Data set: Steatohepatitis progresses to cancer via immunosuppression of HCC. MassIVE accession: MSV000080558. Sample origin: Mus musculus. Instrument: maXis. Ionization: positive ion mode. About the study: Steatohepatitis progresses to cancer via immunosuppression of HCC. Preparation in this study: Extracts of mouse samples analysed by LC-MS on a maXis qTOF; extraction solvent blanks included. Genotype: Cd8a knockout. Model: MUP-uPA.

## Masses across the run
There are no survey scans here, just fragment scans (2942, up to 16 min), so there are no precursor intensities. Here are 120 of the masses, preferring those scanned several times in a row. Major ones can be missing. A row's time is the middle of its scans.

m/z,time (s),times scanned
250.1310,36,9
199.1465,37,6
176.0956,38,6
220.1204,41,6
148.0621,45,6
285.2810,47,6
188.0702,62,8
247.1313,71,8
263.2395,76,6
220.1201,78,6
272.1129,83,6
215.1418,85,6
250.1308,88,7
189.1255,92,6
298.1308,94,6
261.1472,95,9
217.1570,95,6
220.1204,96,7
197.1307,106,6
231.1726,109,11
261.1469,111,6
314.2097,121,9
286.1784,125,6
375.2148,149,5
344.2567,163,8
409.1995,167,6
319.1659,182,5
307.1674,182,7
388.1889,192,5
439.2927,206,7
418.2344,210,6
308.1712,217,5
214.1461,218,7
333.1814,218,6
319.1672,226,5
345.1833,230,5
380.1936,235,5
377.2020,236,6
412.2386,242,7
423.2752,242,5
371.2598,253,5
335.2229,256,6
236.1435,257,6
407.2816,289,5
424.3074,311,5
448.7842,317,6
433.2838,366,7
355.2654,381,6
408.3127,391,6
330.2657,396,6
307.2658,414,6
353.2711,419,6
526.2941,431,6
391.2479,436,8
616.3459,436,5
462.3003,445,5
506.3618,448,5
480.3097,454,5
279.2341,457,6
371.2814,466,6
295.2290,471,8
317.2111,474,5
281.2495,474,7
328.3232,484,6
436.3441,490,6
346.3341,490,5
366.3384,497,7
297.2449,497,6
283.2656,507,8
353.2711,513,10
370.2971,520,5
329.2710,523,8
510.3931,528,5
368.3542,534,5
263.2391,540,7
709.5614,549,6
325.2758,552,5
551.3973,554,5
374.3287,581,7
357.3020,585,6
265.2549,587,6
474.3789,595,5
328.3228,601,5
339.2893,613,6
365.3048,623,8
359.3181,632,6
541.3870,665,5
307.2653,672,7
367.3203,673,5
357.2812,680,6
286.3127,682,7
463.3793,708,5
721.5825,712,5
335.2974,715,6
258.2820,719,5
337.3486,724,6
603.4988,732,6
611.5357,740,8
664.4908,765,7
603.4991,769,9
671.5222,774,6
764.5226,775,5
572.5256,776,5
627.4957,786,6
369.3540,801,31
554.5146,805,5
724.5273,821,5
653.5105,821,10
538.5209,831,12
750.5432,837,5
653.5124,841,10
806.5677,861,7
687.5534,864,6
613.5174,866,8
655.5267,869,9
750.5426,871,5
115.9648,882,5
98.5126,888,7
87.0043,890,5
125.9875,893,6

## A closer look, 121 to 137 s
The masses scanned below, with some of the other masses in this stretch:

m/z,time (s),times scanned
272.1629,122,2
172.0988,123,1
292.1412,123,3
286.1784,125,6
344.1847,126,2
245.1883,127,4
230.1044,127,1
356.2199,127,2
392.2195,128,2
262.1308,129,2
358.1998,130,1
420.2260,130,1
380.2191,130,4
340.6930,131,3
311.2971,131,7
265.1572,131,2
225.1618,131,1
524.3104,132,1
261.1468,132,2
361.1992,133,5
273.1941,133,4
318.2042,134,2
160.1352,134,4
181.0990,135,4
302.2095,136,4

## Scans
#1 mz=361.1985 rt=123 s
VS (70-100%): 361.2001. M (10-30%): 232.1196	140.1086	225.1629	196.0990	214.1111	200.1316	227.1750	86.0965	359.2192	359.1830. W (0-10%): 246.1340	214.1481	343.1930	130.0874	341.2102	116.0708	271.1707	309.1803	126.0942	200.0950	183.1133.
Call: Best ion formula, uncertain: C16H29N2O7+. This scan alone may not settle the call. Estimated probability 0.76.
Peaks: 86.0965 C5H12N+; 116.0708 C5H10NO2+; 130.0874 C6H12NO2+; 140.1086 C8H14NO+; 183.1133 C9H15N2O2+; 196.0990 C10H14NO3+; 200.0950 C9H14NO4+; 225.1629 C12H21N2O2+; 227.1750 C12H23N2O2+; 232.1196 C10H18NO5+; 246.1340 C11H20NO5+; 361.2001 precursor

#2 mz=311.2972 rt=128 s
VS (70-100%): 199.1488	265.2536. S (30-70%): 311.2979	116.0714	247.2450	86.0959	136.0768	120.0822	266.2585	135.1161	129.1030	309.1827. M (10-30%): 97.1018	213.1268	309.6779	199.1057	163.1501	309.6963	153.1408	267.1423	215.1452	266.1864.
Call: Precursor loses C2H6O to 265.2536. Fragments with one fitting formula: 97.1018 C7H13+, 86.0959 C5H12N+. Commonly read as 86.0959 (leucine or isoleucine immonium), though other structures fit. No confident formula. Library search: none.

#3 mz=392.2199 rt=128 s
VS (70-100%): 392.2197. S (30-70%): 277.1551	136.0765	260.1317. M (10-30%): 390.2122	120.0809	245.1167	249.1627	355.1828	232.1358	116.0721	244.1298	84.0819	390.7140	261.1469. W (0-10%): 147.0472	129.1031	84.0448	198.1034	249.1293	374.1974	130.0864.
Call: Best ion formula, uncertain: C20H30N3O5+. This scan alone may not settle the call. Estimated probability 0.73.
Peaks: 84.0448 C4H6NO+; 84.0819 C5H10N+; 116.0721 C5H10NO2+; 120.0809 C8H10N+; 129.1031 C6H13N2O+; 130.0864 C6H12NO2+; 136.0765 C8H10NO+; 198.1034 C12H12N3+; 232.1358 C14H18NO2+; 244.1298 C10H18N3O4+; 249.1293 C18H17O+; 260.1317 C15H18NO3+; 277.1551 C15H21N2O3+; 392.2197 precursor
Ranked candidates for C20H29N3O5 [M+H]+: Leu-Tyr-Pro, CC(C)CC(N)C(=O)NC(Cc1ccc(O)cc1)C(=O)N1CCCC1C(=O)O: 11%; Tyr-Leu-Pro, CC(C)CC(NC(=O)C(N)Cc1ccc(O)cc1)C(=O)N1CCCC1C(=O)O: 10%; Tyr-Ile-Pro, CCC(C)C(NC(=O)C(N)Cc1ccc(O)cc1)C(=O)N1CCCC1C(=O)O: 9%; Ile-Tyr-Pro, CCC(C)C(N)C(=O)NC(Cc1ccc(O)cc1)C(=O)N1CCCC1C(=O)O: 7%; other: 63%

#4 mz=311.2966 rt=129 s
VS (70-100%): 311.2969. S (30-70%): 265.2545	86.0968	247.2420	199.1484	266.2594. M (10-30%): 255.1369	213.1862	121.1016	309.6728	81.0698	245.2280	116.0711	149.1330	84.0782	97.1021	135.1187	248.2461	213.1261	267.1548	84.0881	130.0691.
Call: Precursor loses C2H6O to 265.2545. Fragments with one fitting formula: 97.1021 C7H13+, 86.0968 C5H12N+. Commonly read as 86.0968 (leucine or isoleucine immonium), though other structures fit. No confident formula. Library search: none.

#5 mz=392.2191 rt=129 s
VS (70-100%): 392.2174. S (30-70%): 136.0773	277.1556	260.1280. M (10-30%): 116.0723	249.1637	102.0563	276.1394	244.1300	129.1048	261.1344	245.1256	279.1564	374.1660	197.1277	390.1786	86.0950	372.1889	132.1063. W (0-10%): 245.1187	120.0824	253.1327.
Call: Ion C20H30N3O5+, likely [M+H]+ of C20H29N3O5; structure open. Estimated probability 0.87. Likely class: Carboxylic acids and derivatives. This scan alone may not settle the call.
Peaks: 86.0950 C5H12N+; 102.0563 C4H8NO2+; 116.0723 C5H10NO2+; 120.0824 C8H10N+; 129.1048 C6H13N2O+; 136.0773 C8H10NO+; 197.1277 C10H17N2O2+; 244.1300 C10H18N3O4+; 245.1187 C15H17O3+; 276.1394 C19H18NO+; 277.1556 C15H21N2O3+; 392.2174 precursor

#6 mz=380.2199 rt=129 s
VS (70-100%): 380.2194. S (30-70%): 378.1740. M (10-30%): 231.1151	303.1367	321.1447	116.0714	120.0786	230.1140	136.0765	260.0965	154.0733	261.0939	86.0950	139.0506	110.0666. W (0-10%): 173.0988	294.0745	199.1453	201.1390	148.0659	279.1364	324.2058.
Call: Best ion formula, uncertain: C19H30N3O5+. This scan alone may not settle the call. Estimated probability 0.68.
Peaks: 86.0950 C5H12N+; 116.0714 C5H10NO2+; 136.0765 C8H10NO+; 139.0506 C6H7N2O2+; 154.0733 C4H12NO5+; 173.0988 C12H13O+; 199.1453 C10H19N2O2+; 201.1390 C13H17N2+; 230.1140 C9H16N3O4+; 231.1151 C13H15N2O2+; 279.1364 C14H19N2O4+; 303.1367 C16H19N2O4+; 321.1447 C16H21N2O5+; 380.2194 precursor
Ranked candidates for C19H29N3O5 [M+H]+: Tyr-Val-Val, CC(C)C(NC(=O)C(NC(=O)C(N)Cc1ccc(O)cc1)C(C)C)C(=O)O: 4%; Phe-Ile-Thr, CCC(C)C(NC(=O)C(N)Cc1ccccc1)C(=O)NC(C(=O)O)C(C)O: 4%; Val-tyr-val, CC(C)C(N)C(=O)NC(Cc1ccc(O)cc1)C(=O)NC(C(=O)O)C(C)C: 3%; other: 89%

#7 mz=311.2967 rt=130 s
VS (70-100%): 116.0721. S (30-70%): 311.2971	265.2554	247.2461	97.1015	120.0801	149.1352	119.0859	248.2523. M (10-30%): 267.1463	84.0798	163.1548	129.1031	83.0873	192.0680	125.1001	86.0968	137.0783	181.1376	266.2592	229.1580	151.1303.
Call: Precursor loses C2H6O to 265.2554. Fragments with one fitting formula: 97.1015 C7H13+, 86.0968 C5H12N+, 84.0798 C5H10N+, 83.0873 C6H11+. Commonly read as 86.0968 (leucine or isoleucine immonium), 84.0798 (lysine or pipecolate immonium), though other structures fit. No confident formula. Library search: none.

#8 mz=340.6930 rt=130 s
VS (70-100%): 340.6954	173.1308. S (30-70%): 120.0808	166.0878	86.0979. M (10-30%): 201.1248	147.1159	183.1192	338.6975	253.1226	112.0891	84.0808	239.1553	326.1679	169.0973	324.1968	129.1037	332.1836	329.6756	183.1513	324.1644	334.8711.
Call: Fragments with one fitting formula: 86.0979 C5H12N+, 84.0808 C5H10N+. Commonly read as 86.0979 (leucine or isoleucine immonium), 84.0808 (lysine or pipecolate immonium), though other structures fit. No confident formula. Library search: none.

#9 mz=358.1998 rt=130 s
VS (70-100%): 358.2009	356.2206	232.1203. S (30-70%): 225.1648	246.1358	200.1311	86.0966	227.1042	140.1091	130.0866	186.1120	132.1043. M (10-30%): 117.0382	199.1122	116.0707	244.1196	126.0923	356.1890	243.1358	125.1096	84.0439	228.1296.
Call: Ion C16H28N3O6+, likely [M+H]+ of C16H27N3O6; structure open. This scan alone may not settle the call. Estimated probability 0.85.
Peaks: 84.0439 C4H6NO+; 86.0966 C5H12N+; 116.0707 C5H10NO2+; 125.1096 C7H13N2+; 126.0923 C7H12NO+; 130.0866 C6H12NO2+; 132.1043 C6H14NO2+; 140.1091 C8H14NO+; 186.1120 C9H16NO3+; 199.1122 C14H15O+; 200.1311 C10H18NO3+; 227.1042 C10H15N2O4+; 232.1203 C10H18NO5+; 243.1358 C11H19N2O4+; 244.1196 C11H18NO5+; 246.1358 C11H20NO5+; 358.2009 precursor

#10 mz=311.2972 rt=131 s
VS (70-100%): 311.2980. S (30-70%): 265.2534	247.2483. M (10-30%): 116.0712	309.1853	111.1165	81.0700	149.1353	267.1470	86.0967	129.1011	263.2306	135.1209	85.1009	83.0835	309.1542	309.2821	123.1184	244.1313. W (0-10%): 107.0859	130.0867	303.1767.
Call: Precursor loses C2H6O to 265.2534. Fragments with one fitting formula: 123.1184 C9H15+, 111.1165 C8H15+, 86.0967 C5H12N+, 85.1009 C6H13+. Commonly read as 86.0967 (leucine or isoleucine immonium), though other structures fit. No confident formula. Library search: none.

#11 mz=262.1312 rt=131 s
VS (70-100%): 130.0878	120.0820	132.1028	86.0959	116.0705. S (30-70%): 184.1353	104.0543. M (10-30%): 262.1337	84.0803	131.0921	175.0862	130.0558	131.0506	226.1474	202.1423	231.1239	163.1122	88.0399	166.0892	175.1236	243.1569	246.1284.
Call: Best ion formula, uncertain: C11H20NO6+. This spectrum alone may not be enough to confirm it. Estimated probability 0.53.
Peaks: 84.0803 C5H10N+; 86.0959 C5H12N+; 88.0399 C3H6NO2+; 116.0705 C5H10NO2+; 120.0820 C8H10N+; 130.0878 C6H12NO2+; 131.0506 C9H7O+; 132.1028 C6H14NO2+; 184.1353 C10H18NO2+

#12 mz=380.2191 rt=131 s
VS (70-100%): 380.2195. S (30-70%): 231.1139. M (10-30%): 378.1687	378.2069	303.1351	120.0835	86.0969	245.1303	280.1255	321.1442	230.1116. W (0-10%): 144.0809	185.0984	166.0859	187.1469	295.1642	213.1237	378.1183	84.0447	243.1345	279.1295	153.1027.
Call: Best ion formula, uncertain: C19H30N3O5+. This scan alone may not settle the call. Estimated probability 0.75.
Peaks: 84.0447 C4H6NO+; 86.0969 C5H12N+; 144.0809 C10H10N+; 153.1027 C8H13N2O+; 166.0859 C9H12NO2+; 185.0984 C13H13O+; 187.1469 C9H19N2O2+; 213.1237 C10H17N2O3+; 231.1139 C13H15N2O2+; 243.1345 C11H19N2O4+; 245.1303 C14H17N2O2+; 295.1642 C15H23N2O4+; 303.1351 C16H19N2O4+; 321.1442 C16H21N2O5+; 380.2195 precursor
Ranked candidates for C19H29N3O5 [M+H]+: Leu-Phe-Thr, CC(C)CC(N)C(=O)NC(Cc1ccccc1)C(=O)NC(C(=O)O)C(C)O: 5%; Phe-Ile-Thr, CCC(C)C(NC(=O)C(N)Cc1ccccc1)C(=O)NC(C(=O)O)C(C)O: 4%; Phe-Leu-Thr, CC(C)CC(NC(=O)C(N)Cc1ccccc1)C(=O)NC(C(=O)O)C(C)O: 4%; other: 87%

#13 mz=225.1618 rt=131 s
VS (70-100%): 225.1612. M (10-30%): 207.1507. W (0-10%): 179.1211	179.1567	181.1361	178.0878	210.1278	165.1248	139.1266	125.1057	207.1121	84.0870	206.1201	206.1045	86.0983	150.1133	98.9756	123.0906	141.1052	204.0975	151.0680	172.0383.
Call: Precursor loses H2O to 207.1507, CH2O2 to 179.1567, C2H6O to 179.1211. Fragments with one fitting formula: 86.0983 C5H12N+. Commonly read as 86.0983 (leucine or isoleucine immonium), though other structures fit. No confident formula. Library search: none.

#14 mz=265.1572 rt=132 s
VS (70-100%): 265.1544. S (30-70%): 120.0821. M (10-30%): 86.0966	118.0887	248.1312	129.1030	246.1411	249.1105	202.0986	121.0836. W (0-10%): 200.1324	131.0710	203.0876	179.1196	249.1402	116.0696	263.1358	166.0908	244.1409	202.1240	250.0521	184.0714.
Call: Ion C14H21N2O3+, likely [M+H]+ of C14H20N2O3; structure open. Estimated probability 0.78. Likely class: Carboxylic acids and derivatives. This scan alone may not settle the call.
Peaks: 86.0966 C5H12N+; 116.0696 C5H10NO2+; 118.0887 C5H12NO2+; 120.0821 C8H10N+; 129.1030 C6H13N2O+; 131.0710 C6H11O3+; 179.1196 C10H15N2O+; 202.1240 C13H16NO+; 248.1312 C14H18NO3+; 265.1544 precursor
Ranked candidates for C14H20N2O3 [M+H]+: 2-(5-aminopentanoylamino)-3-phenylpropanoic acid, NCCCCC(=O)NC(Cc1ccccc1)C(=O)O: 17%; 2-(4-aminopentanoylamino)-3-phenylpropanoic acid, CC(N)CCC(=O)NC(Cc1ccccc1)C(=O)O: 3%; other: 80%

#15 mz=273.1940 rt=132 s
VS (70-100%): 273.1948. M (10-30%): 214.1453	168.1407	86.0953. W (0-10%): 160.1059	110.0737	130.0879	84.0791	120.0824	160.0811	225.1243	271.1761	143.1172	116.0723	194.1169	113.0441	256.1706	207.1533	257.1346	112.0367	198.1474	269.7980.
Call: Ion C12H25N4O3+, likely [M+H]+ of C12H24N4O3; structure open. Estimated probability 0.92. Likely class: Carboxylic acids and derivatives. This scan alone may not settle the call.
Peaks: 86.0953 C5H12N+; 116.0723 C5H10NO2+; 120.0824 C8H10N+; 130.0879 C6H12NO2+; 143.1172 C7H15N2O+; 168.1407 C10H18NO+; 214.1453 C11H20NO3+; 273.1948 precursor
Ranked candidates for C12H24N4O3 [M+H]+: CCC(C)C(NC(=O)CCCCNC(=N)N)C(=O)O (in silico): 11%; CC(C)CC(NC(=O)CCCCNC(=N)N)C(=O)O (in silico): 7%; other: 82%

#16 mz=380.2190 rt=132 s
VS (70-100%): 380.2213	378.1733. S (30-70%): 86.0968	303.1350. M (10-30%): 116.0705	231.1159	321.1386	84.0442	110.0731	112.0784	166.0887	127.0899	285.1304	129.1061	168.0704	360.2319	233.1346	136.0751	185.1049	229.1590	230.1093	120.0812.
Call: Best ion formula, uncertain: C19H30N3O5+. This scan alone may not settle the call. Estimated probability 0.75.
Peaks: 84.0442 C4H6NO+; 86.0968 C5H12N+; 116.0705 C5H10NO2+; 120.0812 C8H10N+; 136.0751 C8H10NO+; 166.0887 C9H12NO2+; 229.1590 C16H21O+; 233.1346 C18H17+; 303.1350 C16H19N2O4+; 380.2213 precursor
Ranked candidates for C19H29N3O5 [M+H]+: Leu-Phe-Thr, CC(C)CC(N)C(=O)NC(Cc1ccccc1)C(=O)NC(C(=O)O)C(C)O: 5%; Phe-Ile-Thr, CCC(C)C(NC(=O)C(N)Cc1ccccc1)C(=O)NC(C(=O)O)C(C)O: 4%; Phe-Leu-Thr, CC(C)CC(NC(=O)C(N)Cc1ccccc1)C(=O)NC(C(=O)O)C(C)O: 4%; other: 87%

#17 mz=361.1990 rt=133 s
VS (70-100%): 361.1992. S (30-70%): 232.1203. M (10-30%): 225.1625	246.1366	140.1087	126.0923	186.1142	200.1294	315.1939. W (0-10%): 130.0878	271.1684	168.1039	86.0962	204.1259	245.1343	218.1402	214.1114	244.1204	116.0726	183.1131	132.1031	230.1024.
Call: Best ion formula, uncertain: C16H29N2O7+. This scan alone may not settle the call. Estimated probability 0.72.
Peaks: 86.0962 C5H12N+; 116.0726 C5H10NO2+; 126.0923 C7H12NO+; 130.0878 C6H12NO2+; 132.1031 C6H14NO2+; 140.1087 C8H14NO+; 168.1039 C9H14NO2+; 183.1131 C9H15N2O2+; 186.1142 C9H16NO3+; 200.1294 C10H18NO3+; 204.1259 C9H18NO4+; 218.1402 C10H20NO4+; 225.1625 C12H21N2O2+; 230.1024 C10H16NO5+; 232.1203 C10H18NO5+; 244.1204 C11H18NO5+; 246.1366 C11H20NO5+; 271.1684 C13H23N2O4+; 315.1939 C15H27N2O5+; 361.1992 precursor

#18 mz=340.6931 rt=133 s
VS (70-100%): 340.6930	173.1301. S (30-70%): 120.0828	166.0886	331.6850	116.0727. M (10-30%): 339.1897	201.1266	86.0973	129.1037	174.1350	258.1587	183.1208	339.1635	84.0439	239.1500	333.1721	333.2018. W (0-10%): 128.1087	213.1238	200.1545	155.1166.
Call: Fragments with one fitting formula: 116.0727 C5H10NO2+, 86.0973 C5H12N+. Commonly read as 86.0973 (leucine or isoleucine immonium), though other structures fit. No confident formula. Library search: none.

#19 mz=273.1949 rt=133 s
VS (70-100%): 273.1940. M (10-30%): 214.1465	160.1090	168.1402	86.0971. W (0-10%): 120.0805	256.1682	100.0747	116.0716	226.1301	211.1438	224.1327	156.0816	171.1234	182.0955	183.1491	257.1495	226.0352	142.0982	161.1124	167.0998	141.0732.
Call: Ion C12H25N4O3+, likely [M+H]+ of C12H24N4O3; structure open. This scan alone may not settle the call. Estimated probability 0.91.
Peaks: 86.0971 C5H12N+; 116.0716 C5H10NO2+; 120.0805 C8H10N+; 142.0982 C6H12N3O+; 160.1090 C6H14N3O2+; 168.1402 C10H18NO+; 171.1234 C7H15N4O+; 183.1491 C10H19N2O+; 211.1438 C11H19N2O2+; 214.1465 C11H20NO3+; 256.1682 C12H22N3O3+; 273.1940 precursor
Ranked candidates for C12H24N4O3 [M+H]+: CCC(C)C(NC(=O)CCCCNC(=N)N)C(=O)O (in silico): 11%; CC(C)CC(NC(=O)CCCCNC(=N)N)C(=O)O (in silico): 7%; other: 82%

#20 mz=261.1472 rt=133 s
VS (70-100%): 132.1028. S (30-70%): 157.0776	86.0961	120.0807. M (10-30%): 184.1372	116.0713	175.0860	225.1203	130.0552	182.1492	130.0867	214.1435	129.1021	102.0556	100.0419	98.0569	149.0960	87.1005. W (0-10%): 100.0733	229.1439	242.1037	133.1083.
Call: Ion C11H21N2O5+, likely [M+H]+ of C11H20N2O5; structure open. Estimated probability 0.82. Likely class: Carboxylic acids and derivatives. This scan alone may not settle the call.
Peaks: 86.0961 C5H12N+; 102.0556 C4H8NO2+; 116.0713 C5H10NO2+; 120.0807 C8H10N+; 129.1021 C6H13N2O+; 130.0867 C6H12NO2+; 132.1028 C6H14NO2+; 149.0960 C10H13O+; 157.0776 C10H9N2+; 175.0860 C10H11N2O+
Ranked candidates for C11H20N2O5 [M+H]+: gamma-Glutamylleucine, CC(C)CC(NC(=O)CCC(N)C(=O)O)C(=O)O: 26%; gamma-Glu-Ile, CCC(C)C(NC(=O)CCC(N)C(=O)O)C(=O)O: 14%; 2-[[(4S)-4-amino-4-carboxybutanoyl]amino]hexanoic acid, CCCCC(NC(=O)CCC(N)C(=O)O)C(=O)O: 3%; other: 57%

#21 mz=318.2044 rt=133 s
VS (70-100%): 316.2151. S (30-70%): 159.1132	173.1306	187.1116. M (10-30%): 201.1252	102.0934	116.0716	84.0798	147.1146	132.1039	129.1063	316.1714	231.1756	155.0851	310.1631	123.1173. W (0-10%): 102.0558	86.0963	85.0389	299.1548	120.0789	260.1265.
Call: Best ion formula, uncertain: C14H28N3O5+. This scan alone may not settle the call. Estimated probability 0.86.
Peaks: 84.0798 C5H10N+; 85.0389 C3H5N2O+; 86.0963 C5H12N+; 102.0558 C4H8NO2+; 102.0934 C5H12NO+; 116.0716 C5H10NO2+; 123.1173 C9H15+; 132.1039 C6H14NO2+; 147.1146 C6H15N2O2+; 155.0851 C12H11+; 159.1132 C7H15N2O2+; 173.1306 C8H17N2O2+; 187.1116 C13H15O+; 201.1252 C9H17N2O3+; 260.1265 C10H18N3O5+
Ranked candidates for C14H27N3O5 [M+H]+: Leu-Ser-Val, CC(C)CC(N)C(=O)NC(CO)C(=O)NC(C(=O)O)C(C)C: 11%; Ser-Val-Ile, CCC(C)C(NC(=O)C(NC(=O)C(N)CO)C(C)C)C(=O)O: 9%; Ile-Ser-Val, CCC(C)C(N)C(=O)NC(CO)C(=O)NC(C(=O)O)C(C)C: 6%; Ser-Ile-Val, CCC(C)C(NC(=O)C(N)CO)C(=O)NC(C(=O)O)C(C)C: 6%; Val-Ser-Ile, CCC(C)C(NC(=O)C(CO)NC(=O)C(N)C(C)C)C(=O)O: 5%; other: 63%

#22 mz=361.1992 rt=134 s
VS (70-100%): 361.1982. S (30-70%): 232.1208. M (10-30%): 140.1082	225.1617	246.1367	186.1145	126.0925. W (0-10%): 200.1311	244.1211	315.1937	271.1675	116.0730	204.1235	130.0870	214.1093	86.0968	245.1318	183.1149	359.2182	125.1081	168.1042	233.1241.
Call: Best ion formula, uncertain: C16H29N2O7+. This scan alone may not settle the call. Estimated probability 0.69.
Peaks: 86.0968 C5H12N+; 116.0730 C5H10NO2+; 125.1081 C7H13N2+; 126.0925 C7H12NO+; 130.0870 C6H12NO2+; 140.1082 C8H14NO+; 168.1042 C9H14NO2+; 183.1149 C9H15N2O2+; 186.1145 C9H16NO3+; 200.1311 C10H18NO3+; 204.1235 C9H18NO4+; 214.1093 C10H16NO4+; 225.1617 C12H21N2O2+; 232.1208 C10H18NO5+; 244.1211 C11H18NO5+; 245.1318 C14H17N2O2+; 246.1367 C11H20NO5+; 271.1675 C13H23N2O4+; 315.1937 C15H27N2O5+; 361.1982 precursor

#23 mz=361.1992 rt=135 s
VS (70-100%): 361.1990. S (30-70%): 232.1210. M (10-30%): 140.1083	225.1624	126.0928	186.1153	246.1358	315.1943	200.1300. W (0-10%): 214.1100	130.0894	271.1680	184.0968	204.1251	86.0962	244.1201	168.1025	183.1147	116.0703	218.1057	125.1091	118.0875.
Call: Best ion formula, uncertain: C16H29N2O7+. This scan alone may not settle the call. Estimated probability 0.68.
Peaks: 86.0962 C5H12N+; 116.0703 C5H10NO2+; 118.0875 C5H12NO2+; 125.1091 C7H13N2+; 126.0928 C7H12NO+; 140.1083 C8H14NO+; 168.1025 C9H14NO2+; 183.1147 C9H15N2O2+; 184.0968 C9H14NO3+; 186.1153 C9H16NO3+; 200.1300 C10H18NO3+; 204.1251 C9H18NO4+; 214.1100 C10H16NO4+; 218.1057 C9H16NO5+; 225.1624 C12H21N2O2+; 232.1210 C10H18NO5+; 244.1201 C11H18NO5+; 246.1358 C11H20NO5+; 271.1680 C13H23N2O4+; 315.1943 C15H27N2O5+; 361.1990 precursor

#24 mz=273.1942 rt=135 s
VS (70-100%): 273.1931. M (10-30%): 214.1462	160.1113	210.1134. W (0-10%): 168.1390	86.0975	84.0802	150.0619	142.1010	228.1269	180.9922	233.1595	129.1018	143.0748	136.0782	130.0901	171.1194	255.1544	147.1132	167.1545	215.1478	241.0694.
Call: Ion C12H25N4O3+, likely [M+H]+ of C12H24N4O3; structure open. Estimated probability 0.91. Likely class: Carboxylic acids and derivatives. This scan alone may not settle the call.
Peaks: 84.0802 C5H10N+; 86.0975 C5H12N+; 129.1018 C6H13N2O+; 136.0782 C8H10NO+; 147.1132 C6H15N2O2+; 160.1113 C11H14N+; 167.1545 C10H19N2+; 168.1390 C10H18NO+; 214.1462 C11H20NO3+; 233.1595 C9H21N4O3+; 273.1931 precursor
Ranked candidates for C12H24N4O3 [M+H]+: CCC(C)C(NC(=O)CCCCNC(=N)N)C(=O)O (in silico): 11%; CC(C)CC(NC(=O)CCCCNC(=N)N)C(=O)O (in silico): 7%; other: 82%

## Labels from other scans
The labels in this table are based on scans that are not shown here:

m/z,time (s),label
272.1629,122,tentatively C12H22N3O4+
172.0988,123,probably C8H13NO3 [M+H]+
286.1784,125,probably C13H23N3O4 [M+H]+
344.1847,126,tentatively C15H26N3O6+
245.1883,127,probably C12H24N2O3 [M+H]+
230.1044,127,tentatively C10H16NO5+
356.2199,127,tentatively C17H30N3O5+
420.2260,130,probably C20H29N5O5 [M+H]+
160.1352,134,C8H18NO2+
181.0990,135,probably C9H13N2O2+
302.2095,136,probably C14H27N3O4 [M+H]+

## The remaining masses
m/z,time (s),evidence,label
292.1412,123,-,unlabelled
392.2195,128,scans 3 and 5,probably C20H29N3O5 [M+H]+
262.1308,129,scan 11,tentatively C11H20NO6+
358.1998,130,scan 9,probably C16H27N3O6 [M+H]+
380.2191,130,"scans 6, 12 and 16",tentatively C19H30N3O5+
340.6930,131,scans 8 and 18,unlabelled
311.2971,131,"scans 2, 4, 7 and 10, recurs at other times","unlabelled (perhaps background, or a peak's tail)"
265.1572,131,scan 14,probably C14H20N2O3 [M+H]+
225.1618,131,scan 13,unlabelled
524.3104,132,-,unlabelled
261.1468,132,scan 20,probably C11H20N2O5 [M+H]+
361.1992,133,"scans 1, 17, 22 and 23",tentatively C16H29N2O7+
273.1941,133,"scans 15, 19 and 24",probably C12H24N4O3 [M+H]+
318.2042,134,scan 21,tentatively C14H28N3O5+